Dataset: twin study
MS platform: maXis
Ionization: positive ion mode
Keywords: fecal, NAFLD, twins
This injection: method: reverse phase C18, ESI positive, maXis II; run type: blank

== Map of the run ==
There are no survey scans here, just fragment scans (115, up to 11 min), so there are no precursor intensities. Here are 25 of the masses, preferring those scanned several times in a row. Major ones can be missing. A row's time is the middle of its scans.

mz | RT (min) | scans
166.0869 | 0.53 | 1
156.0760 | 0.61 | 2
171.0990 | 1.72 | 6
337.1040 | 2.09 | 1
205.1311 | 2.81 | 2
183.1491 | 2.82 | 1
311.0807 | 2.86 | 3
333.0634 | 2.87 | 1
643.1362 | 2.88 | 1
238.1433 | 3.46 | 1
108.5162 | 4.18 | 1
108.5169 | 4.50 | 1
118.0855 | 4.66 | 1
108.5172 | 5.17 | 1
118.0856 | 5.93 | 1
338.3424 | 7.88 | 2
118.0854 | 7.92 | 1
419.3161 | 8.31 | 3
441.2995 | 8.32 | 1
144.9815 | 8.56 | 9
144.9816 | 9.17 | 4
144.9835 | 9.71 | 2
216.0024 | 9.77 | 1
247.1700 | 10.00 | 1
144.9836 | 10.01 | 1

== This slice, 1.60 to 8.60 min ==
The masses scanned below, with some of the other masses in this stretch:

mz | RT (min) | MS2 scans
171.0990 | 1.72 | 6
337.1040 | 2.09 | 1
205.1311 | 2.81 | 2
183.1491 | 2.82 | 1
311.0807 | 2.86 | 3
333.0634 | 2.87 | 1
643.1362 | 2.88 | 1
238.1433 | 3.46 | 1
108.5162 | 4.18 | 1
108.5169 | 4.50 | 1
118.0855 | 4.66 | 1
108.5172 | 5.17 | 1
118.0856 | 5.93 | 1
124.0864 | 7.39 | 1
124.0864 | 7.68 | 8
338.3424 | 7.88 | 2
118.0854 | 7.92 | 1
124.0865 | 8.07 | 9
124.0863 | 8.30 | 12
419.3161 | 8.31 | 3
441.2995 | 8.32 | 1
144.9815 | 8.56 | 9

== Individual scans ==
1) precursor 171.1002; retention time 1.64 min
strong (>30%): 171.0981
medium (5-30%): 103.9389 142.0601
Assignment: Tentative composition C7H16NaO3+. A better scan would help confirm this. (p = 0.58).
Chance of each structure for C7H16O3 [M+Na]+: Triethyl orthoformate, CCOC(OCC)OCC: 18% | 1-ethoxy-2-(2-methoxyethoxy)ethane, CCOCCOCCOC: 3% | none of these: 79%

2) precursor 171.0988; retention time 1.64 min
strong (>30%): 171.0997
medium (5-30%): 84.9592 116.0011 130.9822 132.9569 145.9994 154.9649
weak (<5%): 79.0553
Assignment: Tentative composition C7H16NaO3+. A better scan would help confirm this.

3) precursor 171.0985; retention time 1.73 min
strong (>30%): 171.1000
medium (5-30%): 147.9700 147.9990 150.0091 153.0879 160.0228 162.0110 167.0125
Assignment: Tentative composition C7H16NaO3+. A better scan would help confirm this.

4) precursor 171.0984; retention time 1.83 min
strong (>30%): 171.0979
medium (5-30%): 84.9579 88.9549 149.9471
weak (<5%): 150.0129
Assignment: Tentative composition C7H16NaO3+. A better scan would help confirm this.

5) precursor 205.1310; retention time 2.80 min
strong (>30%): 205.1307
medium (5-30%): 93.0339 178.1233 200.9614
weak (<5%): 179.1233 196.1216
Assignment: The ion is C10H18N2NaO+. A better scan would help confirm this.

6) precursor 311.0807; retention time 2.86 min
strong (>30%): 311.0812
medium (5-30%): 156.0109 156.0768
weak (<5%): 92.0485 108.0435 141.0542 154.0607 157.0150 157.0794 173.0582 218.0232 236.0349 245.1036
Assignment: Likely Sulfadimethoxine, COc1cc(NS(=O)(=O)c2ccc(N)cc2)nc(OC)n1 (C12H14N4O4S, [M+H]+). (p = 0.79). Likely class: Benzene and substituted derivatives.
Chance of each structure for C12H14N4O4S [M+H]+: Sulfadimethoxine, COc1cc(NS(=O)(=O)c2ccc(N)cc2)nc(OC)n1: 79% | sulphamoprine, COc1cc(OC)nc(NS(=O)(=O)c2ccc(N)cc2)n1: 9% | Sulfadoxine, COc1ncnc(NS(=O)(=O)c2ccc(N)cc2)c1OC: 5% | none of these: 7%
Fragment ions: 92.0485 = C6H6N+ | 108.0435 = C6H6NO+ | 141.0542 = C7H9O3+ | 154.0607 = C6H8N3O2+ | 156.0109 = C6H6NO2S+ | 156.0768 = C6H10N3O2+ | 218.0232 = C6H8N3O4S+ loss of C6H7N | 245.1036 = C12H13N4O2+ loss of H2O2S | 311.0812 = C12H15N4O4S+ precursor

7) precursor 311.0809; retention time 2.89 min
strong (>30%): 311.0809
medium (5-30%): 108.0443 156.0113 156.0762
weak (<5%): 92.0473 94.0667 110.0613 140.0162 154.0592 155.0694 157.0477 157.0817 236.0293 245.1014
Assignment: Likely Sulfadimethoxine, COc1cc(NS(=O)(=O)c2ccc(N)cc2)nc(OC)n1 (C12H14N4O4S, [M+H]+). (p = 0.76). Likely class: Benzene and substituted derivatives.
Chance of each structure for C12H14N4O4S [M+H]+: Sulfadimethoxine, COc1cc(NS(=O)(=O)c2ccc(N)cc2)nc(OC)n1: 76% | sulphamoprine, COc1cc(OC)nc(NS(=O)(=O)c2ccc(N)cc2)n1: 9% | Sulfadoxine, COc1ncnc(NS(=O)(=O)c2ccc(N)cc2)c1OC: 5% | none of these: 10%
Fragment ions: 108.0443 = C6H6NO+ | 140.0162 = C6H6NOS+ | 155.0694 = C8H11O3+ | 156.0113 = C6H6NO2S+ | 156.0762 = C6H10N3O2+ | 157.0477 = C5H7N3O3+• | 245.1014 = C12H13N4O2+ loss of H2O2S | 311.0809 = C12H15N4O4S+ precursor

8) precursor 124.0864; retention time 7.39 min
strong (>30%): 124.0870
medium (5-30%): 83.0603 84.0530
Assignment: The ion is C6H10N3+. A better scan would help confirm this. (p = 0.90).
Fragment ions: 83.0603 = C4H7N2+ loss of C2H3N | 124.0870 = C6H10N3+ precursor

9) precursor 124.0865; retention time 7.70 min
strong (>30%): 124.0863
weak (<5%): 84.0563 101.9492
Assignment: C6H10N3+; most likely C6H9N3 as [M+H]+. No structure assigned. A better scan would help confirm this. (p = 0.87).
Chance of each structure for C6H9N3 [M+H]+: 3,3'-Iminobispropanenitrile, N#CCCNCCC#N: 22% | none of these: 78%
Fragment ions: 84.0563 = C3H6N3+ loss of C3H4 | 124.0863 = C6H10N3+ precursor

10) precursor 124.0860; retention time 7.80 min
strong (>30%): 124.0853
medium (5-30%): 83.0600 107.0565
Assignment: The ion is C6H10N3+. (p = 0.95). Likely class: Diazines. A better scan would help confirm this.
Fragment ions: 83.0600 = C4H7N2+ loss of C2H3N | 124.0853 = C6H10N3+ precursor

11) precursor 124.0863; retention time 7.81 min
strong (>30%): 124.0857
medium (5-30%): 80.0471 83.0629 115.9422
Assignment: The ion is C6H10N3+. A better scan would help confirm this.

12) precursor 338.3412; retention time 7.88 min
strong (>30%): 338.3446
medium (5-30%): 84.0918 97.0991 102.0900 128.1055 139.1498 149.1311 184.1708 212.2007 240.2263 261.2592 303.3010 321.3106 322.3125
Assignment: No annotation.

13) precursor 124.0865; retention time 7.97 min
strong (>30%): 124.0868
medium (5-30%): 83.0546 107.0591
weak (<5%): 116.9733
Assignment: The ion is C6H10N3+. A better scan would help confirm this.

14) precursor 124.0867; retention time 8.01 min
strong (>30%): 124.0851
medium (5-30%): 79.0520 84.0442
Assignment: The ion is C6H10N3+. A better scan would help confirm this.

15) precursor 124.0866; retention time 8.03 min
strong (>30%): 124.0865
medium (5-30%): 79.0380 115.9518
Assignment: The ion is C6H10N3+. A better scan would help confirm this.

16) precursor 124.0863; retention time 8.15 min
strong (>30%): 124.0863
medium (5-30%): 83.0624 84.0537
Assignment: The ion is C6H10N3+. A better scan would help confirm this.

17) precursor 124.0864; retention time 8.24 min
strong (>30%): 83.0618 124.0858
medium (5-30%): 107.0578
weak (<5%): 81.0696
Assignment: The ion is C6H10N3+. A better scan would help confirm this.

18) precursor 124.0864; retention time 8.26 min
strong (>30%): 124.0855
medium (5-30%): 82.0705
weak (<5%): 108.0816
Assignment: Tentative composition C6H10N3+. A better scan would help confirm this.

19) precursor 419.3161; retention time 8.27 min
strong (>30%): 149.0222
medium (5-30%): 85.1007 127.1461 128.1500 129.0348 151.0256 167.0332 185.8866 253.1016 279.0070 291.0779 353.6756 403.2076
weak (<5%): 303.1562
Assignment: C26H43O4+; most likely C26H42O4 as [M+H]+. No structure assigned. (p = 0.82). Likely class: Benzene and substituted derivatives.
Chance of each structure for C26H42O4 [M+H]+: Diisononyl phthalate, CC(C)CCCCCCOC(=O)c1ccccc1C(=O)OCCCCCCC(C)C: 17% | Octyl decyl phthalate, CCCCCCCCCCOC(=O)c1ccccc1C(=O)OCCCCCCCC: 8% | Dinonyl phthalate, CCCCCCCCCOC(=O)c1ccccc1C(=O)OCCCCCCCCC: 4% | Bis(3,5,5-trimethylhexyl) phthalate, CC(CCOC(=O)c1ccccc1C(=O)OCCC(C)CC(C)(C)C)CC(C)(C)C: 3% | none of these: 68%
Fragment ions: 85.1007 = C6H13+ | 149.0222 = C8H5O3+ | 167.0332 = C8H7O4+

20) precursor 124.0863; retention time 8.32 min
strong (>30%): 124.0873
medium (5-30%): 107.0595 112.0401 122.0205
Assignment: C6H10N3+; most likely C6H9N3 as [M+H]+. No structure assigned.

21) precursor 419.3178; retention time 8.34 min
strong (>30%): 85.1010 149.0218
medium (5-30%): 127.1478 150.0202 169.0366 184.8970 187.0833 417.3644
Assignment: [M+H]+ of C26H42O4; a weak lead is Diisononyl phthalate, CC(C)CCCCCCOC(=O)c1ccccc1C(=O)OCCCCCCC(C)C or something close to it. (p = 0.51). Likely class: Benzene and substituted derivatives.
Fragment ions: 85.1010 = C6H13+ | 127.1478 = C9H19+ | 149.0218 = C8H5O3+

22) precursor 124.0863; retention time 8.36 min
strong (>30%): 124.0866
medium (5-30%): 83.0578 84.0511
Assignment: The ion is C6H10N3+. A better scan would help confirm this.

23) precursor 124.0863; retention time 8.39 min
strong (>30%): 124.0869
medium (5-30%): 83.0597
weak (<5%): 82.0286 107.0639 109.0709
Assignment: The ion is C6H10N3+.

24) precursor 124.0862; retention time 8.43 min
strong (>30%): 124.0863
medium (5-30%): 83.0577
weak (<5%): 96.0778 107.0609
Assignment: Tentative composition C6H10N3+.

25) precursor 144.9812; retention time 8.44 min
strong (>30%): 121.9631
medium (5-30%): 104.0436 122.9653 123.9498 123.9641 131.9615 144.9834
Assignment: Likely inorganic or metal-containing ion. (p = 0.80)

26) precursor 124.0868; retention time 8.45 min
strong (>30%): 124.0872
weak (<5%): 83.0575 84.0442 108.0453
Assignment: Tentative composition C6H10N3+.

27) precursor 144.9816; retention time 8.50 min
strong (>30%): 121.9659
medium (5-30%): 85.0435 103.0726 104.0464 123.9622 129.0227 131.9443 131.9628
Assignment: Likely inorganic or metal-containing ion. (p = 0.80)

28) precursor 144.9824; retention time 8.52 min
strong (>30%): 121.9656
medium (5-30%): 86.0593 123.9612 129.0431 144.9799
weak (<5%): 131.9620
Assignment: Tentative composition C2H7ClO3P+. A better scan would help confirm this. Much of the strong signal is not assigned to this ion.

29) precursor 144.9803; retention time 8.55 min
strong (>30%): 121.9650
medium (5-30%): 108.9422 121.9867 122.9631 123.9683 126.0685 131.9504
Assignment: Tentative composition C2H7ClO3P+. A better scan would help confirm this. Much of the strong signal is not assigned to this ion.

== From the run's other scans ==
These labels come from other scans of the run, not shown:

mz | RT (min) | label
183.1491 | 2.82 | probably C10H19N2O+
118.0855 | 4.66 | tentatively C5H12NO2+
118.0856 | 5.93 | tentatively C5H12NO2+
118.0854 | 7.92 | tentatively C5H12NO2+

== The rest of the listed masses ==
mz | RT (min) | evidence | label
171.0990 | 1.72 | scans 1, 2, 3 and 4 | tentatively C7H16NaO3+
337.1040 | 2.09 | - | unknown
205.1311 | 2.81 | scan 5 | probably C10H18N2NaO+
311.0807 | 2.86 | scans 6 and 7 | likely Sulfadimethoxine, C12H14N4O4S [M+H]+, often an added standard
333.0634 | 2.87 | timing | probably [M+Na]+ of the molecule that gives 311.0807 (likely Sulfadimethoxine), often an added standard
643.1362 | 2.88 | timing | probably [2M+Na]+ of the molecule that gives 311.0807 (likely Sulfadimethoxine), often an added standard
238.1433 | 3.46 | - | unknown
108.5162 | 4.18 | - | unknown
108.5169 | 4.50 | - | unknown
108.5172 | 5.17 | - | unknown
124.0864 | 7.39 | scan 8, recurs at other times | probably C6H10N3+ (perhaps background, or a peak's tail)
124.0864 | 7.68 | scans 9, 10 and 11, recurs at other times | probably C6H9N3 [M+H]+ (perhaps background, or a peak's tail)
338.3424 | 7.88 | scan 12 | unknown
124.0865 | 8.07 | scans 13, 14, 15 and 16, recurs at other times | probably C6H10N3+ (perhaps background, or a peak's tail)
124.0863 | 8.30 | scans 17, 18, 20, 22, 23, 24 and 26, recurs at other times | probably C6H9N3 [M+H]+ (perhaps background, or a peak's tail)
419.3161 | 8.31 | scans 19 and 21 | tentatively Diisononyl phthalate or an isomer, C26H42O4 [M+H]+, usually a lab contaminant
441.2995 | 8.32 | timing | probably [M+Na]+ of the molecule that gives 419.3161 (tentatively Diisononyl phthalate or an isomer), usually a lab contaminant
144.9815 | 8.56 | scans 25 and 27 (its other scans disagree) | probably an inorganic or metal-containing ion

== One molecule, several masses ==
- At 2.86 min, 3 masses probably come from one molecule, likely Sulfadimethoxine (C12H14N4O4S), often an added standard: 311.0807 [M+H]+, 333.0634 [M+Na]+ and 643.1362 [2M+Na]+.
- At 8.31 min, 2 masses probably come from one molecule, tentatively Diisononyl phthalate or an isomer (C26H42O4), usually a lab contaminant: 419.3161 [M+H]+ and 441.2995 [M+Na]+.